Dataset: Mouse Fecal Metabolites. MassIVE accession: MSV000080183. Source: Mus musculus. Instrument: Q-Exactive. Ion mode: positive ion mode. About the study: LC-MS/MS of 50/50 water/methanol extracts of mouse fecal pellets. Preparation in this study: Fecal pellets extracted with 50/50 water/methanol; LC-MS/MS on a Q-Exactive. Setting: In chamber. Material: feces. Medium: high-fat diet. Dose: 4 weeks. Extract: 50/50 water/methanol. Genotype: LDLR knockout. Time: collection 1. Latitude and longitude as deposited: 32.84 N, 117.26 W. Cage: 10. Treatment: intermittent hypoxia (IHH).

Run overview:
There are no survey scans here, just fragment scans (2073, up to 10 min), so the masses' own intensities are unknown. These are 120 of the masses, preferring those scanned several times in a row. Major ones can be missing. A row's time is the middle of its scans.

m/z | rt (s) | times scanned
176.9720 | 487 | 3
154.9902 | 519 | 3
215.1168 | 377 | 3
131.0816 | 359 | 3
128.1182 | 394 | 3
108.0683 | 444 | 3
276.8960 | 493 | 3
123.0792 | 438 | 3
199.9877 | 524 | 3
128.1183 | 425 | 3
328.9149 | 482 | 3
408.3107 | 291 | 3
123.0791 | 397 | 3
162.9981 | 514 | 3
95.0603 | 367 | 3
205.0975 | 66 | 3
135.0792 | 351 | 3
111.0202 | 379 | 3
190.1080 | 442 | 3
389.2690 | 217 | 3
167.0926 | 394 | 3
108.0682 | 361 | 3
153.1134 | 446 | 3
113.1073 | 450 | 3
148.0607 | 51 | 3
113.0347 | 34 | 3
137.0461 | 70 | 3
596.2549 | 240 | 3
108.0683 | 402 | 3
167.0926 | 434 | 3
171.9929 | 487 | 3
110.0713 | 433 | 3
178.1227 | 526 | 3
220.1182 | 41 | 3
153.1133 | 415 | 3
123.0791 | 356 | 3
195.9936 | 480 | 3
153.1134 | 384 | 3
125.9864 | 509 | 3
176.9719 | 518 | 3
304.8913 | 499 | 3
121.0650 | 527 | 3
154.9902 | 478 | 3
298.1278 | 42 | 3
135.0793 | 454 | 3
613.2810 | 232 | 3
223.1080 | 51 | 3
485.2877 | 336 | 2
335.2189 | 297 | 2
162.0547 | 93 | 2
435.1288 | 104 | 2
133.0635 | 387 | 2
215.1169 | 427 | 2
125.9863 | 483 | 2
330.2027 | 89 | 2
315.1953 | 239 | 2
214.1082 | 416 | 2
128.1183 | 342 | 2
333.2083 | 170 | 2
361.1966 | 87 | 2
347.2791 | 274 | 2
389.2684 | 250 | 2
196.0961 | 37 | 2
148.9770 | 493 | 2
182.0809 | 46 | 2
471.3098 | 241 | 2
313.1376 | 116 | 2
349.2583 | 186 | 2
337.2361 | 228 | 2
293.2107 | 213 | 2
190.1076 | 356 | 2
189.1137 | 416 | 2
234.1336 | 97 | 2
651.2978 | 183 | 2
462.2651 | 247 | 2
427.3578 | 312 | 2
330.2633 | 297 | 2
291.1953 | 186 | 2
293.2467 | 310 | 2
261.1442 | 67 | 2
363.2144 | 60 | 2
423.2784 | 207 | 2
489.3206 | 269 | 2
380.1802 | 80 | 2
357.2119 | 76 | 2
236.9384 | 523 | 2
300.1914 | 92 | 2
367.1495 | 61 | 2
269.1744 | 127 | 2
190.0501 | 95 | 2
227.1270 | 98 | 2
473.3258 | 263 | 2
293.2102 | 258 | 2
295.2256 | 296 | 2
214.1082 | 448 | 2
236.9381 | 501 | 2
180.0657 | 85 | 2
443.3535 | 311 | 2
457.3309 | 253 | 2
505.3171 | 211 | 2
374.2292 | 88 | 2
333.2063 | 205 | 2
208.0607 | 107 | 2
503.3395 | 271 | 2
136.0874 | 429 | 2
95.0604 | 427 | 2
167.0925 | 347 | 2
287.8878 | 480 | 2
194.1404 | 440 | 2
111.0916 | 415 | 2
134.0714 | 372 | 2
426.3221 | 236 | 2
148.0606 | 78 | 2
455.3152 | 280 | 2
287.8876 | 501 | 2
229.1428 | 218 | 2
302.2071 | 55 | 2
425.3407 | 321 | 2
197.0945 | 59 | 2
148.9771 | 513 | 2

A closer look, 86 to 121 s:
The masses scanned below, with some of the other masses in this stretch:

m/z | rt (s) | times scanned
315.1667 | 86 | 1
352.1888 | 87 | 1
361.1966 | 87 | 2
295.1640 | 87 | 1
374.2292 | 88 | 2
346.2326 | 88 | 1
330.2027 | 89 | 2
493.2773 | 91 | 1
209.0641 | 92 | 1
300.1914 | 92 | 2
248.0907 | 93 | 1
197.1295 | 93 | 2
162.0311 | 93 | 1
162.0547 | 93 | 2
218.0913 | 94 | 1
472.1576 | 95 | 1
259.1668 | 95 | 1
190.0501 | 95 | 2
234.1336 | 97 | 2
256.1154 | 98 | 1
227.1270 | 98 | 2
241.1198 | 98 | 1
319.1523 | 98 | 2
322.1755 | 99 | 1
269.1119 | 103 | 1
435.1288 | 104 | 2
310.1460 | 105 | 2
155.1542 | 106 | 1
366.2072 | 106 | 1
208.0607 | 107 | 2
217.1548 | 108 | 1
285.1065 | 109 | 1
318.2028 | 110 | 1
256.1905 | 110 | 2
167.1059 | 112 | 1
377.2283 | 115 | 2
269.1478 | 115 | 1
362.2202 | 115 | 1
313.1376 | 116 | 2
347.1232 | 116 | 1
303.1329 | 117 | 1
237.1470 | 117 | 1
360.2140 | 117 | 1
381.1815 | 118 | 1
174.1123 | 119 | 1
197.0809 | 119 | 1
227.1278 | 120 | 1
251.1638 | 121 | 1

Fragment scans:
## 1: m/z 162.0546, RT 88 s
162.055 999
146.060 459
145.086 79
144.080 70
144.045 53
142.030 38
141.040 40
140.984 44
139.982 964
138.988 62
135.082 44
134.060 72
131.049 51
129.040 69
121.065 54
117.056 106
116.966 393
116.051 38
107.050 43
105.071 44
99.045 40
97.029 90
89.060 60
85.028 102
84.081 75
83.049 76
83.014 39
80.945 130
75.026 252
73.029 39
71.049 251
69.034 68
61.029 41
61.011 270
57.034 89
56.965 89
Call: Best ion formula, uncertain: C9H8NO2+. Much of the strong signal is not assigned to this ion.

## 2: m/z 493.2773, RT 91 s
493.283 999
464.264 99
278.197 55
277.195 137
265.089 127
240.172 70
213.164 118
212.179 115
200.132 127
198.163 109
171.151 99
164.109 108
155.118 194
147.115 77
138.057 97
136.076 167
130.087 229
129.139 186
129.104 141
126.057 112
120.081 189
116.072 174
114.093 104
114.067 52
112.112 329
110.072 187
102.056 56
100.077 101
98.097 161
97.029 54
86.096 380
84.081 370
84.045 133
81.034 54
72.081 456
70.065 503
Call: Tentatively O=C1C2c3cc(ccc3OC2c2ccc(O)cc2)C2CC(O)=NCCCN1CCCCNCCCN2 or a related isomer (C28H36N4O4, [M+H]+). A better scan would help confirm this. (p = 0.51).
Annotated peaks: m/z 493.283 precursor; m/z 277.195 C21H25+; m/z 213.164 C16H21+; m/z 155.118 C8H15N2O+; m/z 136.076 C8H10NO+; m/z 130.087 C6H12NO2+; m/z 129.139 C7H17N2+; m/z 129.104 C6H13N2O+; m/z 120.081 C8H10N+; m/z 116.072 C5H10NO2+; m/z 114.093 C6H12NO+; m/z 112.112 C7H14N+; m/z 110.072 C5H8N3+; m/z 102.056 C4H8NO2+; m/z 100.077 C5H10NO+; m/z 98.097 C6H12N+; m/z 97.029 C5H5O2+; m/z 86.096 C5H12N+; m/z 84.081 C5H10N+; m/z 84.045 C4H6NO+; m/z 81.034 C5H5O+; m/z 72.081 C4H10N+; m/z 70.065 C4H8N+
Possible structures for C28H36N4O4 [M+H]+ (probability): O=C1C2c3cc(ccc3OC2c2ccc(O)cc2)C2CC(O)=NCCCN1CCCCNCCCN2: 0.30; O=C1CC2NCCCNCCCCN(CCCN1)C(=O)C=Cc1ccc(O)c(c1)Oc1ccc2cc1: 0.07; O=C1CC2NCCCNCCCCN(CCCN1)C(=O)C1c3c(cccc32)OC1c1ccc(O)cc1: 0.04; none of these: 0.59

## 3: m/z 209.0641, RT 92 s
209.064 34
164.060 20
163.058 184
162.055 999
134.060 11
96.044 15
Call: Likely formula C10H9NO4 ([M+H]+, ion C10H10NO4+). What was isolated is the M+1 isotope of that ion. (p = 0.85)

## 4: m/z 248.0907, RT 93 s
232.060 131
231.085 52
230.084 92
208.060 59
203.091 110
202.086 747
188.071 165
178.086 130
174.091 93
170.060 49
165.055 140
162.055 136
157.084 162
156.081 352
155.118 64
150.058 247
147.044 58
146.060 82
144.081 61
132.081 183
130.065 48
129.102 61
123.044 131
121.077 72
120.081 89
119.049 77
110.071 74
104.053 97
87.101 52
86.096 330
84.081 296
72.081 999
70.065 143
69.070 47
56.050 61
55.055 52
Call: Best ion formula, uncertain: C13H14NO4+. (p = 0.80).
Annotated peaks: m/z 232.060 C12H10NO4+; m/z 208.060 C10H10NO4+; m/z 202.086 C12H12NO2+; m/z 188.071 C11H10NO2+; m/z 178.086 C10H12NO2+; m/z 174.091 C11H12NO+; m/z 170.060 C11H8NO+; m/z 165.055 C9H9O3+; m/z 162.055 C9H8NO2+; m/z 156.081 C11H10N+; m/z 147.044 C9H7O2+; m/z 146.060 C9H8NO+; m/z 144.081 C10H10N+; m/z 132.081 C9H10N+; m/z 130.065 C9H8N+; m/z 123.044 C7H7O2+; m/z 120.081 C8H10N+; m/z 119.049 C8H7O+; m/z 84.081 C5H10N+; m/z 70.065 C4H8N+; m/z 69.070 C5H9+; m/z 56.050 C3H6N+; m/z 55.055 C4H7+
Possible structures for C13H13NO4 [M+H]+ (probability): 2-(1-methylindol-3-yl)butanedioic acid, Cn1cc(C(CC(=O)O)C(=O)O)c2ccccc21: 0.21; none of these: 0.79

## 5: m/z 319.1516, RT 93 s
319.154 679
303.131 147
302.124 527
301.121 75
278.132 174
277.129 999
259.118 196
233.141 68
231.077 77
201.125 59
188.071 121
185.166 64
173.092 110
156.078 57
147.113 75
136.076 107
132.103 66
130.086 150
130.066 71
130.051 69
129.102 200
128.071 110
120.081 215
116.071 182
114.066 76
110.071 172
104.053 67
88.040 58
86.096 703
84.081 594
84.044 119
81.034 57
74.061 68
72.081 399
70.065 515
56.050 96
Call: Neutral losses: NH3 to 302.124, C6H10O4 to 173.092, C8H13NO5 to 116.071. Fragments with one fitting formula: 132.103 C6H14NO2+, 130.066 C9H8N+, 120.081 C8H10N+, 116.071 C5H10NO2+, 88.040 C3H6NO2+, 86.096 C5H12N+, 84.081 C5H10N+, 84.044 C4H6NO+, 74.061 C3H8NO+, 72.081 C4H10N+, 70.065 C4H8N+, 56.050 C3H6N+. Possible markers: 120.081 (phenylalanine immonium), 86.096 (leucine or isoleucine immonium), 84.081 (lysine or pipecolate immonium). Candidate ion formulas, none certain: C13H23N2O7+ 0.27. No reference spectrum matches.

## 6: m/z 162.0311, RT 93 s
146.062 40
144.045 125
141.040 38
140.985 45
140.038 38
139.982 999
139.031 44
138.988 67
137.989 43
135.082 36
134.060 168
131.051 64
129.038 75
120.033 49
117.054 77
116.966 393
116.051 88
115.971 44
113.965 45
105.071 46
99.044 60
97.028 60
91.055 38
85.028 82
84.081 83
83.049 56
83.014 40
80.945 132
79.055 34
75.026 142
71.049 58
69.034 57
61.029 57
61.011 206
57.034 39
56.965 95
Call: Fragments with one fitting formula: 85.028 C4H5O2+, 61.029 C2H5O2+. No confident formula. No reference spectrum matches.

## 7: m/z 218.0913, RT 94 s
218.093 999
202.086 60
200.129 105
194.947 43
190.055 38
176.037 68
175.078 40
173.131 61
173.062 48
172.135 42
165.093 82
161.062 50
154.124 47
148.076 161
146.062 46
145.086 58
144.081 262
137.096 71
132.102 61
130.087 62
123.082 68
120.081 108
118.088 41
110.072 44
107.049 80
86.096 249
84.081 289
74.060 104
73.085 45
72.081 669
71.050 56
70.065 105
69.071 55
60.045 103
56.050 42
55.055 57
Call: Fragments with one fitting formula: 144.081 C10H10N+, 123.082 C8H11O+, 120.081 C8H10N+, 86.096 C5H12N+, 84.081 C5H10N+, 74.060 C3H8NO+, 72.081 C4H10N+, 71.050 C4H7O+, 70.065 C4H8N+, 69.071 C5H9+, 60.045 C2H6NO+, 56.050 C3H6N+, 55.055 C4H7+. Possible markers: 120.081 (phenylalanine immonium), 86.096 (leucine or isoleucine immonium), 84.081 (lysine or pipecolate immonium). Candidate ion formulas, none certain: C11H12N3O2+ 0.09. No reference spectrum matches.

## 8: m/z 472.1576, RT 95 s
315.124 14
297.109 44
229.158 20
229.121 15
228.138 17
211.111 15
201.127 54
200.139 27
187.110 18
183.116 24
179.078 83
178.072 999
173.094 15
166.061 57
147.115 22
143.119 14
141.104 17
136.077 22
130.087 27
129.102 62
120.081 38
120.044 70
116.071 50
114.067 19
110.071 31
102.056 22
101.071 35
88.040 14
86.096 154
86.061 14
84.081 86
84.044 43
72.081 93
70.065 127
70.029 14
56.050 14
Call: [M+H]+ of C20H21N7O7; best candidate, uncertain: 10-Formyldihydrofolate, Nc1nc2c(c(=O)[nH]1)N=C(CN(C=O)c1ccc(C(=O)NC(CCC(=O)O)C(=O)O)cc1)CN2. (p = 0.66).
Annotated peaks: m/z 201.127 C14H17O+; m/z 166.061 C7H8N3O2+; m/z 129.102 C6H13N2O+; m/z 120.044 C7H6NO+; m/z 116.071 C5H10NO2+; m/z 86.096 C5H12N+; m/z 84.081 C5H10N+; m/z 84.044 C4H6NO+; m/z 72.081 C4H10N+; m/z 70.065 C4H8N+
Possible structures for C20H21N7O7 [M+H]+ (probability): 10-Formyldihydrofolate, Nc1nc2c(c(=O)[nH]1)N=C(CN(C=O)c1ccc(C(=O)NC(CCC(=O)O)C(=O)O)cc1)CN2: 0.66; Nc1nc2c(c(=O)[nH]1)N=C(CNc1ccc(C(=O)NC(CCC(=O)OC=O)C(=O)O)cc1)CN2: 0.07; Nc1nc2c(c(=O)[nH]1)N(C=O)C(CNc1ccc(C(=O)NC(CCC(=O)O)C(=O)O)cc1)C=N2: 0.05; Nc1nc2c(c(=O)[nH]1)N=C(CNc1ccc(C(=O)N(C=O)C(CCC(=O)O)C(=O)O)cc1)CN2: 0.04; none of these: 0.18

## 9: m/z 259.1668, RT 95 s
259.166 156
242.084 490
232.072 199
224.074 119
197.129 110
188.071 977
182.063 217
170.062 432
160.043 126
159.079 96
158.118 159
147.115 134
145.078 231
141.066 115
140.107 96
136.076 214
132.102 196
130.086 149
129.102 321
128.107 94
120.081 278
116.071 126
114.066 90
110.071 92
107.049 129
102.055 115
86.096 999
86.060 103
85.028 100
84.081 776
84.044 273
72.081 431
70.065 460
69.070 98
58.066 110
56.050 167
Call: Best ion formula, uncertain: C12H23N2O4+. The call may need more than this one scan. (p = 0.73).
Annotated peaks: m/z 259.166 precursor; m/z 197.129 C10H17N2O2+; m/z 158.118 C8H16NO2+; m/z 141.066 C6H9N2O2+; m/z 140.107 C8H14NO+; m/z 136.076 C8H10NO+; m/z 132.102 C6H14NO2+; m/z 130.086 C6H12NO2+; m/z 129.102 C6H13N2O+; m/z 128.107 C7H14NO+; m/z 120.081 C8H10N+; m/z 116.071 C5H10NO2+; m/z 107.049 C7H7O+; m/z 102.055 C4H8NO2+; m/z 86.096 C5H12N+; m/z 86.060 C4H8NO+; m/z 85.028 C4H5O2+; m/z 84.081 C5H10N+; m/z 84.044 C4H6NO+; m/z 72.081 C4H10N+; m/z 70.065 C4H8N+; m/z 69.070 C5H9+; m/z 58.066 C3H8N+; m/z 56.050 C3H6N+

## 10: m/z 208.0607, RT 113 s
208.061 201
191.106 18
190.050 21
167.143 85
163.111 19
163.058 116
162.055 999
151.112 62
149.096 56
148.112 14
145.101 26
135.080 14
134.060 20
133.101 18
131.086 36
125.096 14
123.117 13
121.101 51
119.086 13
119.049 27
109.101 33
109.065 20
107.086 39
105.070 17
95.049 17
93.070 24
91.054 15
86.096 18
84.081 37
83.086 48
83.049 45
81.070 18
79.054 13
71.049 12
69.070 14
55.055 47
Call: Likely formula C10H9NO4 ([M+H]+, ion C10H10NO4+). A better scan would help confirm this. (p = 0.75).
Annotated peaks: m/z 208.061 precursor; m/z 162.055 C9H8NO2+; m/z 83.049 C5H7O+; m/z 55.055 C4H7+

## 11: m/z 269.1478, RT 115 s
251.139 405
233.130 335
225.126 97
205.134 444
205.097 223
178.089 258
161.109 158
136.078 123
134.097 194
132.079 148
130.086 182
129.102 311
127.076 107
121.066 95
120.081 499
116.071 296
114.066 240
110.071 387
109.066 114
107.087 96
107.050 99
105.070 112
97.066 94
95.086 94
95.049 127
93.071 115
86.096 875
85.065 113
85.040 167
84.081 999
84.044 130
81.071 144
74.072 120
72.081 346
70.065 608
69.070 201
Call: Candidate ion formulas, none certain: C13H21N2O4+ 0.71. If right, neutral C13H20N2O4, [M+H]+. Under C13H21N2O4+: assigned product ions: 251.139 C13H19N2O3+, 233.130 C13H17N2O2+, 205.134 C12H17N2O+, 205.097 C11H13N2O2+, 134.097 C9H12N+, 130.086 C6H12NO2+, 129.102 C6H13N2O+, 127.076 C7H11O2+, 120.081 C8H10N+, 116.071 C5H10NO2+, 109.066 C7H9O+, 107.087 C8H11+, 107.050 C7H7O+, 105.070 C8H9+, 97.066 C6H9O+, 95.086 C7H11+, 95.049 C6H7O+, 93.071 C7H9+, 86.096 C5H12N+, 85.065 C5H9O+, 85.040 C3H5N2O+, 84.081 C5H10N+, 84.044 C4H6NO+, 81.071 C6H9+, 72.081 C4H10N+, 70.065 C4H8N+, 69.070 C5H9+. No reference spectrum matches.

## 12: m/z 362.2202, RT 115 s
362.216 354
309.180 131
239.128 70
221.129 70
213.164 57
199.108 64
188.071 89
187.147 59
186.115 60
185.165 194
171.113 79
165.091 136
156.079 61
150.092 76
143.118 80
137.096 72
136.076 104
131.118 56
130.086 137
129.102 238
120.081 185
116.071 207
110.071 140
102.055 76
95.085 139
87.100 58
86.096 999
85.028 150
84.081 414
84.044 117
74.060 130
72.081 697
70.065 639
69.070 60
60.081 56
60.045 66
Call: Probably CAR 10:1;O3, C17H31NO7, as [M+H]+. A better scan would help confirm this. (p = 0.77).
Annotated peaks: m/z 362.216 precursor; m/z 213.164 C16H21+; m/z 188.071 C11H10NO2+; m/z 187.147 C14H19+; m/z 165.091 C10H13O2+; m/z 150.092 C9H12NO+; m/z 137.096 C9H13O+; m/z 136.076 C8H10NO+; m/z 130.086 C6H12NO2+; m/z 120.081 C8H10N+; m/z 116.071 C5H10NO2+; m/z 102.055 C4H8NO2+; m/z 95.085 C7H11+; m/z 86.096 C5H12N+; m/z 85.028 C4H5O2+; m/z 84.081 C5H10N+; m/z 84.044 C4H6NO+; m/z 74.060 C3H8NO+; m/z 72.081 C4H10N+; m/z 70.065 C4H8N+; m/z 69.070 C5H9+; m/z 60.081 C3H10N+; m/z 60.045 C2H6NO+

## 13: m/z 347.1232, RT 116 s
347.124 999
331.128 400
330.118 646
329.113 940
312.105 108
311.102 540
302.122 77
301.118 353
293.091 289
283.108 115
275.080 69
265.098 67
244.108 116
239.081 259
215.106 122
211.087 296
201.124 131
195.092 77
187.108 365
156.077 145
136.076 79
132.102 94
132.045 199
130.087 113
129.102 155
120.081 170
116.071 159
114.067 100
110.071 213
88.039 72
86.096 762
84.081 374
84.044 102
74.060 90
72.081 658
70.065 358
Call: Best ion formula, uncertain: C17H19N2O6+. A better scan would help confirm this. (p = 0.67).
Annotated peaks: m/z 347.124 precursor; m/z 329.113 C17H17N2O5+; m/z 311.102 C17H15N2O4+; m/z 301.118 C16H17N2O4+; m/z 293.091 C17H13N2O3+; m/z 283.108 C16H15N2O3+; m/z 275.080 C17H11N2O2+; m/z 265.098 C16H13N2O2+; m/z 239.081 C14H11N2O2+; m/z 215.106 C14H15O2+; m/z 211.087 C13H11N2O+; m/z 195.092 C13H11N2+; m/z 136.076 C8H10NO+; m/z 132.045 C8H6NO+; m/z 130.087 C6H12NO2+; m/z 129.102 C6H13N2O+; m/z 120.081 C8H10N+; m/z 116.071 C5H10NO2+; m/z 88.039 C3H6NO2+; m/z 86.096 C5H12N+; m/z 84.081 C5H10N+; m/z 84.044 C4H6NO+; m/z 74.060 C3H8NO+; m/z 72.081 C4H10N+; m/z 70.065 C4H8N+

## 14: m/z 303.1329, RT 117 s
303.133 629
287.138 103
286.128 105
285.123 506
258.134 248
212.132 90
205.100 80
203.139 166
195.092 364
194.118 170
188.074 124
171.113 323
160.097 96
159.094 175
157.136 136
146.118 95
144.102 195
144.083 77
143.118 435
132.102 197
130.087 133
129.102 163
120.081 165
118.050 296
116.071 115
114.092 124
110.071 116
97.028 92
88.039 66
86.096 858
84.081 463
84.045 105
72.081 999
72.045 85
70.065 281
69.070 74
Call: Likely formula C16H18N2O4 ([M+H]+, ion C16H19N2O4+). A better scan would help confirm this. (p = 0.84).
Annotated peaks: m/z 303.133 precursor; m/z 285.123 C16H17N2O3+; m/z 195.092 C13H11N2+; m/z 194.118 C11H16NO2+; m/z 171.113 C8H15N2O2+; m/z 160.097 C7H14NO3+; m/z 144.102 C7H14NO2+; m/z 132.102 C6H14NO2+; m/z 130.087 C6H12NO2+; m/z 129.102 C6H13N2O+; m/z 120.081 C8H10N+; m/z 118.050 C4H8NO3+; m/z 116.071 C5H10NO2+; m/z 114.092 C6H12NO+; m/z 97.028 C5H5O2+; m/z 88.039 C3H6NO2+; m/z 86.096 C5H12N+; m/z 84.081 C5H10N+; m/z 84.045 C4H6NO+; m/z 72.081 C4H10N+; m/z 72.045 C3H6NO+; m/z 70.065 C4H8N+; m/z 69.070 C5H9+
Possible structures for C16H18N2O4 [M+H]+ (probability): Aspergillspin B, OCC(O)C(O)CC(O)c1nccc2c1[nH]c1ccccc12: 0.42; none of these: 0.58

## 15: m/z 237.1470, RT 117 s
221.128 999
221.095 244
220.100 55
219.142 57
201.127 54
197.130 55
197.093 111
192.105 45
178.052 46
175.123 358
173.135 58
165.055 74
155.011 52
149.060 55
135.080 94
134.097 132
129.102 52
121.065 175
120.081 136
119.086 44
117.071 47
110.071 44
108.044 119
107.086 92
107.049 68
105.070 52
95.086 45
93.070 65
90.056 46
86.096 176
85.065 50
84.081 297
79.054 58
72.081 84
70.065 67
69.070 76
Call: Fragments with one fitting formula: 107.086 C8H11+, 105.070 C8H9+, 93.070 C7H9+, 86.096 C5H12N+, 84.081 C5H10N+, 79.054 C6H7+, 72.081 C4H10N+, 70.065 C4H8N+, 69.070 C5H9+. Possible markers: 86.096 (leucine or isoleucine immonium), 84.081 (lysine or pipecolate immonium). No confident formula. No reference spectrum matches.

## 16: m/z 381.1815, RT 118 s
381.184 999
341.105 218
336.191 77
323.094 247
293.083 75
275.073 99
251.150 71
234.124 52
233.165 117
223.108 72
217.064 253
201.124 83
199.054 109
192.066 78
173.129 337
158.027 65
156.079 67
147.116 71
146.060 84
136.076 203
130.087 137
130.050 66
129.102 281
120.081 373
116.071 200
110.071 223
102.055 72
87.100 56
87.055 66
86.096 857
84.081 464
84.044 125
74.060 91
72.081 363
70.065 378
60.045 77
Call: Fragments with one fitting formula: 130.050 C5H8NO3+, 120.081 C8H10N+, 116.071 C5H10NO2+, 102.055 C4H8NO2+, 87.055 C3H7N2O+, 86.096 C5H12N+, 84.081 C5H10N+, 84.044 C4H6NO+, 74.060 C3H8NO+, 72.081 C4H10N+, 70.065 C4H8N+, 60.045 C2H6NO+. Possible markers: 120.081 (phenylalanine immonium), 86.096 (leucine or isoleucine immonium), 84.081 (lysine or pipecolate immonium). Candidate ion formulas, none certain: C22H25N2O4+ 0.17. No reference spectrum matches.

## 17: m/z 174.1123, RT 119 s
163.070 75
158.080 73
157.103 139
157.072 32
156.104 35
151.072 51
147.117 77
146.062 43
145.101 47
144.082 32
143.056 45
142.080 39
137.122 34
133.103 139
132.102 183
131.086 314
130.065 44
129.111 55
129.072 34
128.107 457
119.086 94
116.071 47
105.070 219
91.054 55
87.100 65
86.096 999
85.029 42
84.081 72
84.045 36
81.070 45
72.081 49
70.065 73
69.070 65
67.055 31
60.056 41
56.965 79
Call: Likely formula C8H15NO3 ([M+H]+, ion C8H16NO3+). (p = 0.90).
Annotated peaks: m/z 132.102 C6H14NO2+; m/z 128.107 C7H14NO+; m/z 116.071 C5H10NO2+; m/z 91.054 C7H7+; m/z 86.096 C5H12N+; m/z 85.029 C4H5O2+; m/z 84.081 C5H10N+; m/z 81.070 C6H9+; m/z 72.081 C4H10N+; m/z 70.065 C4H8N+; m/z 69.070 C5H9+
Possible structures for C8H15NO3 [M+H]+ (probability): N-Acetyl-allo-isoleucine, CCC(C)C(NC(C)=O)C(=O)O: 0.26; N-acetyl-l-leucine, CC(=O)NC(CC(C)C)C(=O)O: 0.09; N-acetyl-d-norleucine, CCCCC(NC(C)=O)C(=O)O: 0.07; none of these: 0.58

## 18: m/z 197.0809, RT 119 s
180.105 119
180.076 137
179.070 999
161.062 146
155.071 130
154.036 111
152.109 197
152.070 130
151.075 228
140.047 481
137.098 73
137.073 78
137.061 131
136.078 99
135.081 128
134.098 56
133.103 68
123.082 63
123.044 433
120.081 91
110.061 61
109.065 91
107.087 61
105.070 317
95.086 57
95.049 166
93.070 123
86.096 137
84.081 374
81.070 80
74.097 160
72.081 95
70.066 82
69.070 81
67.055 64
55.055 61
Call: Neutral losses: H2O to 179.070, C2H2O to 155.071, CH2O2 to 151.075. Fragments with one fitting formula: 123.082 C8H11O+, 120.081 C8H10N+, 107.087 C8H11+, 105.070 C8H9+, 95.086 C7H11+, 93.070 C7H9+, 81.070 C6H9+, 69.070 C5H9+, 67.055 C5H7+, 55.055 C4H7+. No confident formula. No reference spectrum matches.

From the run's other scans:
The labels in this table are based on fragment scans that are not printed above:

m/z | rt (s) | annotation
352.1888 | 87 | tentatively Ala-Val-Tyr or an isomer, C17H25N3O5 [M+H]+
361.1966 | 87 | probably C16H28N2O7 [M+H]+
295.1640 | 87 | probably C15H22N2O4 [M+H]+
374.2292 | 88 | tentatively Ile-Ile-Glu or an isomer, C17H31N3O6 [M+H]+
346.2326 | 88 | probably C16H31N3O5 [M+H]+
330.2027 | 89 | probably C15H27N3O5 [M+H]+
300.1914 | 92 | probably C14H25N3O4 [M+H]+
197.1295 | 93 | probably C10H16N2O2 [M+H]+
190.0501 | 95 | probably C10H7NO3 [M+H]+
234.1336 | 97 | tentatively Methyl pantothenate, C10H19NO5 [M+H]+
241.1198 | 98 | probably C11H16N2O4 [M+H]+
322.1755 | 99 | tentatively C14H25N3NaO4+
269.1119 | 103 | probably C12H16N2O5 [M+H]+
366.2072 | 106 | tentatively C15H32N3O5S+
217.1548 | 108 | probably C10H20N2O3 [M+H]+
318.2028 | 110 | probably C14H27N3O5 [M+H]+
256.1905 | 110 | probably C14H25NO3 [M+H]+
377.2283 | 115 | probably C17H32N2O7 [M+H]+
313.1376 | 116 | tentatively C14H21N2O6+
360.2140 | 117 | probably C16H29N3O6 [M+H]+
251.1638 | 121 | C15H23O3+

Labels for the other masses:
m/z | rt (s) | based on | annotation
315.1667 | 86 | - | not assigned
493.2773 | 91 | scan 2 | tentatively O=C1C2c3cc(ccc3OC2c2ccc(O)cc2)C2CC(O)=NCCCN1CCCCNCCCN2 or an isomer, C28H36N4O4 [M+H]+
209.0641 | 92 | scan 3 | perhaps an isotope peak of C10H10NO4+
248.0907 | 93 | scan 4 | tentatively C13H14NO4+
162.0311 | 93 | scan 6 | not assigned
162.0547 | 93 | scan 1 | tentatively C9H8NO2+ (the spectrum may be mixed)
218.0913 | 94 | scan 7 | not assigned
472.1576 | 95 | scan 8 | tentatively 10-Formyldihydrofolate, C20H21N7O7 [M+H]+
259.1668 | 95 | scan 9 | tentatively C12H23N2O4+
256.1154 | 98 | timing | probably [M+Na]+ of the molecule that gives 234.1336 (tentatively Methyl pantothenate)
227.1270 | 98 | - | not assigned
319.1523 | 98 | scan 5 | not assigned
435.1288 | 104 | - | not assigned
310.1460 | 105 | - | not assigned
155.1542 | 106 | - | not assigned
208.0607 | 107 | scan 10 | probably C10H9NO4 [M+H]+
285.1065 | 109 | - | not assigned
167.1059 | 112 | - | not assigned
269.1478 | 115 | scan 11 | not assigned
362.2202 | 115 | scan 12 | likely CAR 10:1;O3, C17H31NO7 [M+H]+
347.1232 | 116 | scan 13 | tentatively C17H19N2O6+
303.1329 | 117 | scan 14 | probably C16H18N2O4 [M+H]+
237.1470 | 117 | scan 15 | not assigned
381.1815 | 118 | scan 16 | not assigned
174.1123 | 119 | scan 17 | probably C8H15NO3 [M+H]+
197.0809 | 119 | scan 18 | not assigned
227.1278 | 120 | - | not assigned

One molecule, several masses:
- At 97 s, 2 masses probably come from one molecule, tentatively Methyl pantothenate (C10H19NO5): 234.1336 [M+H]+ and 256.1154 [M+Na]+.